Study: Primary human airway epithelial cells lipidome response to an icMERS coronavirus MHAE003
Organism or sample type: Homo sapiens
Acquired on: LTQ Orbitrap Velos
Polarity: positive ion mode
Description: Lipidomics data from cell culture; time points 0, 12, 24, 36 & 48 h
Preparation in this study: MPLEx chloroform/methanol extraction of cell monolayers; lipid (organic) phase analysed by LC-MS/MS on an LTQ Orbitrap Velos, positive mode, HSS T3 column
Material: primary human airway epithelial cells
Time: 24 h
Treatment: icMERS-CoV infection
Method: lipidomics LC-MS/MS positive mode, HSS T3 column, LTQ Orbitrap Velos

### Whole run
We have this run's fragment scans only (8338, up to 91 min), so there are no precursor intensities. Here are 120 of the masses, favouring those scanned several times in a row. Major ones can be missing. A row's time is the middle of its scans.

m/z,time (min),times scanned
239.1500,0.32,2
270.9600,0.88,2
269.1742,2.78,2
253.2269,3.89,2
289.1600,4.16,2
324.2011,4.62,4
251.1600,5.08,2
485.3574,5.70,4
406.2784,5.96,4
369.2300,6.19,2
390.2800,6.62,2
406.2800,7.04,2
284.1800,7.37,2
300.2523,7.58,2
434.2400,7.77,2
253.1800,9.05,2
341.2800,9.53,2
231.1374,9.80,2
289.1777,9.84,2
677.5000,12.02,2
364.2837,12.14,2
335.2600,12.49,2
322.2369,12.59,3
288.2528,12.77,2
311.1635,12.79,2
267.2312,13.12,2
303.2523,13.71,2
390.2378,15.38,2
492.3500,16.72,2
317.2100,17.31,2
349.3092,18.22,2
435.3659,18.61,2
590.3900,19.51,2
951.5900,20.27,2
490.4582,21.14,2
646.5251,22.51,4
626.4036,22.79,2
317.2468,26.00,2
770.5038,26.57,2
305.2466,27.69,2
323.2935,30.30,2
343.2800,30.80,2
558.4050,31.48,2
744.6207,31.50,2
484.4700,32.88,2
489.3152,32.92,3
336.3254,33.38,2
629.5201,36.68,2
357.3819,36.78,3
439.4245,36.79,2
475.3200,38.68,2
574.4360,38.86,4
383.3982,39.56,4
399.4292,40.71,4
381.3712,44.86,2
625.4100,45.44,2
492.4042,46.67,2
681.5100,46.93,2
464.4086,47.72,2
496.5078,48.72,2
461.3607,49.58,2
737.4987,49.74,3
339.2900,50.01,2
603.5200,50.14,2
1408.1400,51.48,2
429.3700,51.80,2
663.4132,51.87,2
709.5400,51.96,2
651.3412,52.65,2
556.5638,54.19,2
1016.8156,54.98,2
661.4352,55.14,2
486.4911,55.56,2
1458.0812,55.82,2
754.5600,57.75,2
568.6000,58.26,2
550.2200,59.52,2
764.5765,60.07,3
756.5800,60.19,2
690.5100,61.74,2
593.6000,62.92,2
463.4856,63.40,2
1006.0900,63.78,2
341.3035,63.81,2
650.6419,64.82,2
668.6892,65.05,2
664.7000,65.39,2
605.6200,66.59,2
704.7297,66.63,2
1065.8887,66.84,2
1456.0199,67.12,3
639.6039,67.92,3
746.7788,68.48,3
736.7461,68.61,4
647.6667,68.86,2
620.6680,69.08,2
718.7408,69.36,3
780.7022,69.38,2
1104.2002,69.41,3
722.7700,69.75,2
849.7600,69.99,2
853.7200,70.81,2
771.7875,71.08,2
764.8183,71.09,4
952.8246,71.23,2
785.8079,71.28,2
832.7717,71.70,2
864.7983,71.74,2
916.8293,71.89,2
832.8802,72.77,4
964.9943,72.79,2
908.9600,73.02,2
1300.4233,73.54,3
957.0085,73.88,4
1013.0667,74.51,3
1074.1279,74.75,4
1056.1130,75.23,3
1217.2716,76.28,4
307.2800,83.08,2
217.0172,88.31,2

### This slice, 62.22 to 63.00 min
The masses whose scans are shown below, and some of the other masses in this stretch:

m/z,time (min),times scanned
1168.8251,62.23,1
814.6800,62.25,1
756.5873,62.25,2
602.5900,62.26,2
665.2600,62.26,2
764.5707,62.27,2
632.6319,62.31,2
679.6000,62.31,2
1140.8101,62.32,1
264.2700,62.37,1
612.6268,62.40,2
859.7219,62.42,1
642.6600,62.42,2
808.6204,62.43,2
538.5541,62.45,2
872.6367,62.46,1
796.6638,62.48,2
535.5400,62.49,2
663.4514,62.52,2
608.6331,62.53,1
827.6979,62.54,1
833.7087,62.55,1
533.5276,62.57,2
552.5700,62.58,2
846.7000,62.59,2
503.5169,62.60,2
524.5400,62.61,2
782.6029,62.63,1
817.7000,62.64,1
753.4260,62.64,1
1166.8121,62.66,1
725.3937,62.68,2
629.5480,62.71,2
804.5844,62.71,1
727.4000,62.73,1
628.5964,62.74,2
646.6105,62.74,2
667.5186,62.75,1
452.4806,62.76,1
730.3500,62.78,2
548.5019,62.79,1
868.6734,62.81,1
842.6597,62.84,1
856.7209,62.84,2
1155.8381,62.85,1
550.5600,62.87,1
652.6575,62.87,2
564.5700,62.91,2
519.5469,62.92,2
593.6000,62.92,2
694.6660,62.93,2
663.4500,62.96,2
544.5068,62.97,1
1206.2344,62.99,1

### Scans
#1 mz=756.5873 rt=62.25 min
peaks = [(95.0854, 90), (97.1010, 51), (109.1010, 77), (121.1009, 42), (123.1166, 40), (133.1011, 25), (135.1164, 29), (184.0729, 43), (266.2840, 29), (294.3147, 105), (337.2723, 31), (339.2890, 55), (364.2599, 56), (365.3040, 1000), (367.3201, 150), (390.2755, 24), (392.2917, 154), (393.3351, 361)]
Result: Ion formula C43H83NO7P+; adduct and structure open. Estimated probability 1.00. Likely class: Glycerophospholipids.
Peak formulas, by exact mass: 95.0854 C7H11+ | 97.1010 C7H13+ | 109.1010 C8H13+ | 121.1009 C9H13+ | 184.0729 C5H15NO4P+ | 294.3147 C20H40N+ | 339.2890 C21H39O3+ | 364.2599 C18H39NO4P+ | 365.3040 C23H41O3+ | 367.3201 C23H43O3+ | 393.3351 C25H45O3+

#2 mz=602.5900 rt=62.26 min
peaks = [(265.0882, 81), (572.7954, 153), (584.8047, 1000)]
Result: Reads as inorganic or metal-containing ion. A better scan would help confirm this. Estimated probability 0.78.

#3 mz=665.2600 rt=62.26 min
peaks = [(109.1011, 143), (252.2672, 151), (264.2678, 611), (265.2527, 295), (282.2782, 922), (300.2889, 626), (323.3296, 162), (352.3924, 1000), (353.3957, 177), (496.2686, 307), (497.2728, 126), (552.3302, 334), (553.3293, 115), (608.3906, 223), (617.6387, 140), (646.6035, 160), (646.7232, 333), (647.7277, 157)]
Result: Fragments with one fitting formula: 109.1011 C8H13+. Formula: undetermined. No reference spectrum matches.

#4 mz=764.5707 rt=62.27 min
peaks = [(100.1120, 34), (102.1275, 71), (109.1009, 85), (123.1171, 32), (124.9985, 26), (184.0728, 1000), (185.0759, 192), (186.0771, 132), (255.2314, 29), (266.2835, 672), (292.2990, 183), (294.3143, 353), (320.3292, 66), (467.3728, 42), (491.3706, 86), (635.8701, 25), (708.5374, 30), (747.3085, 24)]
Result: Fragments with one fitting formula: 109.1009 C8H13+, 102.1275 C6H16N+. Formula: undetermined. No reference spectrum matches.

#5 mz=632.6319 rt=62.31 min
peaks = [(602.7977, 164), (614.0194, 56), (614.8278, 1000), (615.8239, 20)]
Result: Ion formula C42H82NO2+; adduct and structure open. A better scan would help confirm this. Much of the strong signal is not assigned to this ion.

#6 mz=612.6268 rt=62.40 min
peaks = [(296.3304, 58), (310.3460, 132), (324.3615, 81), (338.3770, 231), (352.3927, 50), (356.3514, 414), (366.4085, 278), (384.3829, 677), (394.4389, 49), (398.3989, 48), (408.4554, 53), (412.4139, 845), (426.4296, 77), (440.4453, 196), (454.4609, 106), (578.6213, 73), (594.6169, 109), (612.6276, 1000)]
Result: Tentative composition C39H82NO3+. Estimated probability 0.77.
Peak formulas, by exact mass: 296.3304 C20H42N+ | 310.3460 C21H44N+ | 324.3615 C22H46N+ | 338.3770 C23H48N+ | 352.3927 C24H50N+ | 356.3514 C22H46NO2+ | 366.4085 C25H52N+ | 384.3829 C24H50NO2+ | 394.4389 C27H56N+ | 398.3989 C25H52NO2+ | 408.4554 C28H58N+ | 412.4139 C26H54NO2+ | 426.4296 C27H56NO2+ | 440.4453 C28H58NO2+ | 454.4609 C29H60NO2+ | 594.6169 C39H80NO2+ (H2O lost) | 612.6276 C39H82NO3+ (precursor)

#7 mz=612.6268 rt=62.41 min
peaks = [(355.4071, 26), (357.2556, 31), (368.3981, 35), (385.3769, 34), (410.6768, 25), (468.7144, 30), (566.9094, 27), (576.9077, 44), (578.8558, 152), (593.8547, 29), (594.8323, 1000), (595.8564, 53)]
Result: Tentative composition C39H82NO3+. A better scan would help confirm this. Much of the strong signal is not assigned to this ion.

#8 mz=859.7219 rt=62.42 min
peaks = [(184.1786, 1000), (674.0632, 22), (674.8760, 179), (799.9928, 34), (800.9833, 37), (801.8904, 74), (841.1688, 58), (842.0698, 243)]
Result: Tentative composition C49H100N2O7P+. A better scan would help confirm this. Much of the strong signal is not assigned to this ion.

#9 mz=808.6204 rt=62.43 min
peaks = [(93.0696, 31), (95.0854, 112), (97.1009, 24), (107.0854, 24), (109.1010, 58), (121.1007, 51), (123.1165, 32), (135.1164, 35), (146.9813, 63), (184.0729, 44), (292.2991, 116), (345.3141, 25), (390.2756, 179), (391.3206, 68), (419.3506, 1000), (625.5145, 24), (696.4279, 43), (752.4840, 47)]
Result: Tentative composition C47H87NO7P+. Estimated probability 0.83. Likely class: Glycerophospholipids.
Peak formulas, by exact mass: 95.0854 C7H11+ | 109.1010 C8H13+ | 121.1007 C9H13+ | 184.0729 C5H15NO4P+ | 292.2991 C20H38N+ | 391.3206 C25H43O3+ | 419.3506 C27H47O3+

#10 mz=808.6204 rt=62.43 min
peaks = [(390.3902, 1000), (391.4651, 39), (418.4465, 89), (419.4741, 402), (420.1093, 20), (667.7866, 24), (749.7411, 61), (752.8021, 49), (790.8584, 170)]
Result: Tentative composition C47H87NO7P+. A better scan would help confirm this. Much of the strong signal is not assigned to this ion.

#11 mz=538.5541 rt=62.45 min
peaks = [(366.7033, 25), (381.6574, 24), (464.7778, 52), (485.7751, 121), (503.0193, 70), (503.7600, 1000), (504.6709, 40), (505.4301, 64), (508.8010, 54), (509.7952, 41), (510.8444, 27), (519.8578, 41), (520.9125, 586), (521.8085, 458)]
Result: Ion formula C35H72NO2+; adduct and structure open. A better scan would help confirm this.

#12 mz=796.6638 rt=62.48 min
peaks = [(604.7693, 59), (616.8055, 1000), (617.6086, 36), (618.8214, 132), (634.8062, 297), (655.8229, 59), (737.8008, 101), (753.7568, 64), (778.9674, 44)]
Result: Ion formula C47H90NO8+; adduct and structure open. A better scan would help confirm this. Much of the strong signal is not assigned to this ion.

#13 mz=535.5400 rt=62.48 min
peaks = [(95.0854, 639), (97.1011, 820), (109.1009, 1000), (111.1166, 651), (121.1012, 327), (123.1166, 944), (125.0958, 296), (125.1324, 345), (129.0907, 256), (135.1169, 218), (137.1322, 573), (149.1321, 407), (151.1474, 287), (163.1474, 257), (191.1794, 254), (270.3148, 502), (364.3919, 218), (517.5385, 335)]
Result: Fragments with one fitting formula: 163.1474 C12H19+, 151.1474 C11H19+, 149.1321 C11H17+, 137.1322 C10H17+, 135.1169 C10H15+, 125.1324 C9H17+, 123.1166 C9H15+, 121.1012 C9H13+, 111.1166 C8H15+, 109.1009 C8H13+, 97.1011 C7H13+, 95.0854 C7H11+. Tentative formulas, best first: C36H71O2+, score 0.37. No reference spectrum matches.

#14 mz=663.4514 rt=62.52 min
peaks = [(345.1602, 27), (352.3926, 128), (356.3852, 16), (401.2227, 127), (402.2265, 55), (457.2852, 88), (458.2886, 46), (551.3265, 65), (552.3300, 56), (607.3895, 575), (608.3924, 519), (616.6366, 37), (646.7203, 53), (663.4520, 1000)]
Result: Likely Tris(2,4-di-tert-butylphenyl)phosphate, CC(C)(C)c1ccc(OP(=O)(Oc2ccc(C(C)(C)C)cc2C(C)(C)C)Oc2ccc(C(C)(C)C)cc2C(C)(C)C)c(C(C)(C)C)c1 (C42H63O4P, [M+H]+). A better scan would help confirm this. Estimated probability 0.74.
Peak formulas, by exact mass: 345.1602 C20H26O3P+ | 401.2227 C24H34O3P+ | 457.2852 C28H42O3P+ | 551.3265 C34H48O4P+ | 607.3895 C38H56O4P+ (C4H8 lost) | 663.4520 C42H64O4P+ (precursor)
Possible structures for C42H63O4P [M+H]+ (probability): Tris(2,4-di-tert-butylphenyl)phosphate, CC(C)(C)c1ccc(OP(=O)(Oc2ccc(C(C)(C)C)cc2C(C)(C)C)Oc2ccc(C(C)(C)C)cc2C(C)(C)C)c(C(C)(C)C)c1: 0.74 | tris(3,5-ditert-butylphenyl) phosphate, CC(C)(C)c1cc(OP(=O)(Oc2cc(C(C)(C)C)cc(C(C)(C)C)c2)Oc2cc(C(C)(C)C)cc(C(C)(C)C)c2)cc(C(C)(C)C)c1: 0.04 | something else: 0.22

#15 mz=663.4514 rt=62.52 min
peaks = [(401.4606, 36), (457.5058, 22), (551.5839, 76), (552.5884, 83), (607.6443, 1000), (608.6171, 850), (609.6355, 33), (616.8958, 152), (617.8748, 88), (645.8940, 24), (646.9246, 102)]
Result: Tentative composition C42H64O4P+. A better scan would help confirm this. Much of the strong signal is not assigned to this ion.

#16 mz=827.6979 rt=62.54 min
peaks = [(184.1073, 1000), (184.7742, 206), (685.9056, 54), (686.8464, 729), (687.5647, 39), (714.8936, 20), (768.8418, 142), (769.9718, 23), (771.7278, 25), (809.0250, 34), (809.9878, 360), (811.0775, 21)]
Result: Tentative composition C48H96N2O6P+. Much of the strong signal is not assigned to this ion.

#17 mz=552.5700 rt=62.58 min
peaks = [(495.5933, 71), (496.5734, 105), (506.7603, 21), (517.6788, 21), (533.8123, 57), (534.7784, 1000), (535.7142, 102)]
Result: Ion formula C36H74NO2+; adduct and structure open. A better scan would help confirm this.

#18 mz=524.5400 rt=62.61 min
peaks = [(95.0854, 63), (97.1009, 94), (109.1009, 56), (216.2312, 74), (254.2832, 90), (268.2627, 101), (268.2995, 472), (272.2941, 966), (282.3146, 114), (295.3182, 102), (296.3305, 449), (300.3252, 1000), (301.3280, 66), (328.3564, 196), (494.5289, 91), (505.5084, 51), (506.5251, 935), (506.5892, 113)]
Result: Tentative composition C34H70NO2+. Estimated probability 0.64.
Peak formulas, by exact mass: 95.0854 C7H11+ | 97.1009 C7H13+ | 109.1009 C8H13+ | 216.2312 C13H30NO+ | 254.2832 C17H36N+ | 268.2627 C17H34NO+ | 268.2995 C18H38N+ | 272.2941 C17H38NO+ | 282.3146 C19H40N+ | 296.3305 C20H42N+ | 300.3252 C19H42NO+ | 328.3564 C21H46NO+ | 494.5289 C33H68NO+ (CH2O lost) | 506.5251 C34H68NO+ (H2O lost)

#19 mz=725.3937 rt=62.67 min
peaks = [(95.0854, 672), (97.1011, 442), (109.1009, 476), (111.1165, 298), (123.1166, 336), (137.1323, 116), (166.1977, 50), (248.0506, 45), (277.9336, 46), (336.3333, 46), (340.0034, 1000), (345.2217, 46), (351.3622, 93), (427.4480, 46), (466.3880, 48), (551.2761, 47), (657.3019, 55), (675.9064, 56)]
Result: Fragments with one fitting formula: 137.1323 C10H17+, 123.1166 C9H15+, 111.1165 C8H15+, 109.1009 C8H13+, 97.1011 C7H13+, 95.0854 C7H11+. Formula: undetermined. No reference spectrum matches.

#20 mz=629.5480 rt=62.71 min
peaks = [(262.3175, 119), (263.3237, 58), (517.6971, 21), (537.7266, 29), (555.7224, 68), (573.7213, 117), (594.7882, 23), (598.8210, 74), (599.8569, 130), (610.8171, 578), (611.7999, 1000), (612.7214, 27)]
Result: Reads as inorganic or metal-containing ion. A better scan would help confirm this. Estimated probability 0.78.

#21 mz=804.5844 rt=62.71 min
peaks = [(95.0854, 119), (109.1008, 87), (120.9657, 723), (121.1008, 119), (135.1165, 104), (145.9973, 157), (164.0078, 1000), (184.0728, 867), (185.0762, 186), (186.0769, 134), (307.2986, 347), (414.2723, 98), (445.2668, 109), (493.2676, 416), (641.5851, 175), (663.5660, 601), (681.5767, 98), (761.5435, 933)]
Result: Tentative composition C45H84NNaO7P+. Estimated probability 0.74. Likely class: Glycerophospholipids.
Peak formulas, by exact mass: 95.0854 C7H11+ | 109.1008 C8H13+ | 121.1008 C9H13+ | 135.1165 C10H15+ | 145.9973 C2H6NNaO3P+ | 164.0078 C2H8NNaO4P+ | 414.2723 C20H42NNaO4P+ | 445.2668 C21H43NaO6P+ | 493.2676 C25H43NaO6P+ | 663.5660 C43H76NaO3+ | 761.5435 C43H79NaO7P+ (C2H5N lost)

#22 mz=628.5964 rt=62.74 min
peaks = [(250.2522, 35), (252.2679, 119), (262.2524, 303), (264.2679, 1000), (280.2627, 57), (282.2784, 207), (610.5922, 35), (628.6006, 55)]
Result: Likely formula C42H79NO3 ([M+H-H2O]+, ion C42H78NO2+). Estimated probability 0.99. Likely class: Sphingolipids.
Peak formulas, by exact mass: 252.2679 C17H34N+ | 262.2524 C18H32N+ | 264.2679 C18H34N+ | 280.2627 C18H34NO+ | 282.2784 C18H36NO+ | 628.6006 C42H78NO2+ (precursor)

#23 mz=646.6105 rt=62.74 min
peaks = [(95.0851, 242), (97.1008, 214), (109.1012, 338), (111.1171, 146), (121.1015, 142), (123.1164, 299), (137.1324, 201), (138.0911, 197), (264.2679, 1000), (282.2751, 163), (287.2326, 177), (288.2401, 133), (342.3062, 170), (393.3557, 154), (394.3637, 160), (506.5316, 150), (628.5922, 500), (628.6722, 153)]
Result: Appears at about the same time as scan 22, and the two masses fit one molecule, C42H79NO3, as [M+H-H2O]+ there and [M+H]+ here. Likely the lipid Cer 42:3;O2 (C42H79NO3, [M+H]+). Estimated probability 0.82.
Peak formulas, by exact mass: 95.0851 C7H11+ | 97.1008 C7H13+ | 109.1012 C8H13+ | 111.1171 C8H15+ | 121.1015 C9H13+ | 123.1164 C9H15+ | 137.1324 C10H17+ | 138.0911 C8H12NO+ | 264.2679 C18H34N+ | 506.5316 C34H68NO+

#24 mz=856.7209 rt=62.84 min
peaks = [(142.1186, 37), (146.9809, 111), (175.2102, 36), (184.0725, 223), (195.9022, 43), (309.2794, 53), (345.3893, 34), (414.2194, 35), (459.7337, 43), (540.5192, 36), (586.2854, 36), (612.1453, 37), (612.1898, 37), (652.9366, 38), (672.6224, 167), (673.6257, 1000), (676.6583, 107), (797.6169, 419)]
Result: Tentative composition C49H99N3O6P+. This ion alone may not settle the call. Estimated probability 0.62.
Peak formulas, by exact mass: 309.2794 C20H37O2+

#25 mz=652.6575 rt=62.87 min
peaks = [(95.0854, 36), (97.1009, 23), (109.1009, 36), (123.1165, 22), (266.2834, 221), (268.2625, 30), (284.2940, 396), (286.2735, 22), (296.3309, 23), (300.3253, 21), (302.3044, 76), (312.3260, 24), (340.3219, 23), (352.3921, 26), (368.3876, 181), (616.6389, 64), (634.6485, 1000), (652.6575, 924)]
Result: Likely formula C42H85NO3 ([M+H]+, ion C42H86NO3+). Estimated probability 0.97. Likely class: Sphingolipids.
Peak formulas, by exact mass: 266.2834 C18H36N+ | 284.2940 C18H38NO+ | 302.3044 C18H40NO2+ | 368.3876 C24H50NO+ | 616.6389 C42H82NO+ (2 H2O lost) | 634.6485 C42H84NO2+ (H2O lost) | 652.6575 C42H86NO3+ (precursor)

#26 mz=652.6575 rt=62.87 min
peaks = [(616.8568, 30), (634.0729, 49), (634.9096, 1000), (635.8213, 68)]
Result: Tentative composition C42H86NO3+. Much of the strong signal is not assigned to this ion.

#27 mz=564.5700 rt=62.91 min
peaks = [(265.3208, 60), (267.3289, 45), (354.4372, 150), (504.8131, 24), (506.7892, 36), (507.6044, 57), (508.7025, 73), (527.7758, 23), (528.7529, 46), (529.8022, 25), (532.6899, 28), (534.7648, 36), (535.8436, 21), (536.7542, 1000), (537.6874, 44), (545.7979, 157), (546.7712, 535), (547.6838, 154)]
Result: Ion formula C37H74NO2+; adduct and structure open. A better scan would help confirm this.

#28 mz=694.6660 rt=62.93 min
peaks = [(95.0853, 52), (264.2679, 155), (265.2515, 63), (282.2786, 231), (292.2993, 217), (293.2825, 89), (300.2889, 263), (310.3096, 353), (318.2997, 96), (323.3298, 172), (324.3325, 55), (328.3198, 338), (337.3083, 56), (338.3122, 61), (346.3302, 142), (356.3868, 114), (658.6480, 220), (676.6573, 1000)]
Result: Likely formula C44H87NO4 ([M+H]+, ion C44H88NO4+). Estimated probability 0.95. Likely class: Sphingolipids.
Peak formulas, by exact mass: 95.0853 C7H11+ | 264.2679 C18H34N+ | 265.2515 C18H33O+ | 282.2786 C18H36NO+ | 292.2993 C20H38N+ | 293.2825 C20H37O+ | 300.2889 C18H38NO2+ | 310.3096 C20H40NO+ | 318.2997 C18H40NO3+ | 323.3298 C22H43O+ | 328.3198 C20H42NO2+ | 337.3083 C22H41O2+ | 346.3302 C20H44NO3+ | 356.3868 C23H50NO+ | 658.6480 C44H84NO2+ (2 H2O lost) | 676.6573 C44H86NO3+ (H2O lost)

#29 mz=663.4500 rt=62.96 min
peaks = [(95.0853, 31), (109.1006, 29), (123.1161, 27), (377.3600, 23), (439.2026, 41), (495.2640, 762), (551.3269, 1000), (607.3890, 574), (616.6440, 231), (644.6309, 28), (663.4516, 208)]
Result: Likely Tris(2,4-di-tert-butylphenyl)phosphate, CC(C)(C)c1ccc(OP(=O)(Oc2ccc(C(C)(C)C)cc2C(C)(C)C)Oc2ccc(C(C)(C)C)cc2C(C)(C)C)c(C(C)(C)C)c1 (C42H63O4P, [M+H]+). Estimated probability 0.78. Likely class: Organic phosphoric acids and derivatives.
Peak formulas, by exact mass: 439.2026 C26H32O4P+ | 495.2640 C30H40O4P+ | 551.3269 C34H48O4P+ | 607.3890 C38H56O4P+ (C4H8 lost) | 663.4516 C42H64O4P+ (precursor)
Possible structures for C42H63O4P [M+H]+ (probability): Tris(2,4-di-tert-butylphenyl)phosphate, CC(C)(C)c1ccc(OP(=O)(Oc2ccc(C(C)(C)C)cc2C(C)(C)C)Oc2ccc(C(C)(C)C)cc2C(C)(C)C)c(C(C)(C)C)c1: 0.78 | tris(3,5-ditert-butylphenyl) phosphate, CC(C)(C)c1cc(OP(=O)(Oc2cc(C(C)(C)C)cc(C(C)(C)C)c2)Oc2cc(C(C)(C)C)cc(C(C)(C)C)c2)cc(C(C)(C)C)c1: 0.04 | something else: 0.18

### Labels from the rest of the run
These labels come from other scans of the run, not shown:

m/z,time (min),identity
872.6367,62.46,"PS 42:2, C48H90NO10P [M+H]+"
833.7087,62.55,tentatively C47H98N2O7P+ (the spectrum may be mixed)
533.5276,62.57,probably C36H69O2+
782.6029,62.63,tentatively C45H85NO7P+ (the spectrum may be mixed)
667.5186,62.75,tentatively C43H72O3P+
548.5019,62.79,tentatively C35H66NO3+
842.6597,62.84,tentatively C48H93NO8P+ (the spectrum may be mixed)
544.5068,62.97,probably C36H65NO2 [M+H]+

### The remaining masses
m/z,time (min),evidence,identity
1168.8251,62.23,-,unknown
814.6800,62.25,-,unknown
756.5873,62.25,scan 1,C43H83NO7P+
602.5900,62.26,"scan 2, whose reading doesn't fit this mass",unknown
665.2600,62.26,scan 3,unknown
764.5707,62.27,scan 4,unknown
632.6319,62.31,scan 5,probably C42H82NO2+ (the spectrum may be mixed)
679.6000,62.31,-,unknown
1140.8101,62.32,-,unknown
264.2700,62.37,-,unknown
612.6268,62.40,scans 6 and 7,tentatively C39H82NO3+
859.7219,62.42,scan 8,tentatively C49H100N2O7P+ (the spectrum may be mixed)
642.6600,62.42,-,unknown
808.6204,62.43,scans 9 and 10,tentatively C47H87NO7P+
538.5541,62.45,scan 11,probably C35H72NO2+
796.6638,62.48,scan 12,probably C47H90NO8+ (the spectrum may be mixed)
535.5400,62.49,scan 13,unknown
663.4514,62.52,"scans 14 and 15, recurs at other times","likely Tris(2,4-di-tert-butylphenyl)phosphate, C42H63O4P [M+H]+, usually a lab contaminant (perhaps background, or a peak's tail)"
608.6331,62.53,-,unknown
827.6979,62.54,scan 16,tentatively C48H96N2O6P+ (the spectrum may be mixed)
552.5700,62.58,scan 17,probably C36H74NO2+
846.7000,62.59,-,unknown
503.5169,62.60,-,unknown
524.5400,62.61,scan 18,tentatively C34H70NO2+
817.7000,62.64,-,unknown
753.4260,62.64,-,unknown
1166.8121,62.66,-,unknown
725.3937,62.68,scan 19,unknown
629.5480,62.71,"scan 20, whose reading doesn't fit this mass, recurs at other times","unknown (perhaps background, or a peak's tail)"
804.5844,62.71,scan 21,tentatively C45H84NNaO7P+
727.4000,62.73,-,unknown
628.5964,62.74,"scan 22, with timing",probably [M+H-H2O]+ of the molecule that gives 646.6105 (likely Cer 42:3;O2)
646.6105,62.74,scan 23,"likely Cer 42:3;O2, C42H79NO3 [M+H]+"
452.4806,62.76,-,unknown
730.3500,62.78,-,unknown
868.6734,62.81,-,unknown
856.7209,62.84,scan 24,tentatively C49H99N3O6P+
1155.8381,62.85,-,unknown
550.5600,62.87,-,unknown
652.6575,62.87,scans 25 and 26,probably C42H85NO3 [M+H]+
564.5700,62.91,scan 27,probably C37H74NO2+
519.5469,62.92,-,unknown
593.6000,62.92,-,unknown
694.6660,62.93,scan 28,probably C44H87NO4 [M+H]+
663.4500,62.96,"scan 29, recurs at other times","likely Tris(2,4-di-tert-butylphenyl)phosphate, C42H63O4P [M+H]+, usually a lab contaminant (perhaps background, or a peak's tail)"
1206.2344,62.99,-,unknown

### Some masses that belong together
- At 62.74 min, 2 masses probably come from one molecule, likely Cer 42:3;O2 (C42H79NO3): 646.6105 [M+H]+ and 628.5964 [M+H-H2O]+.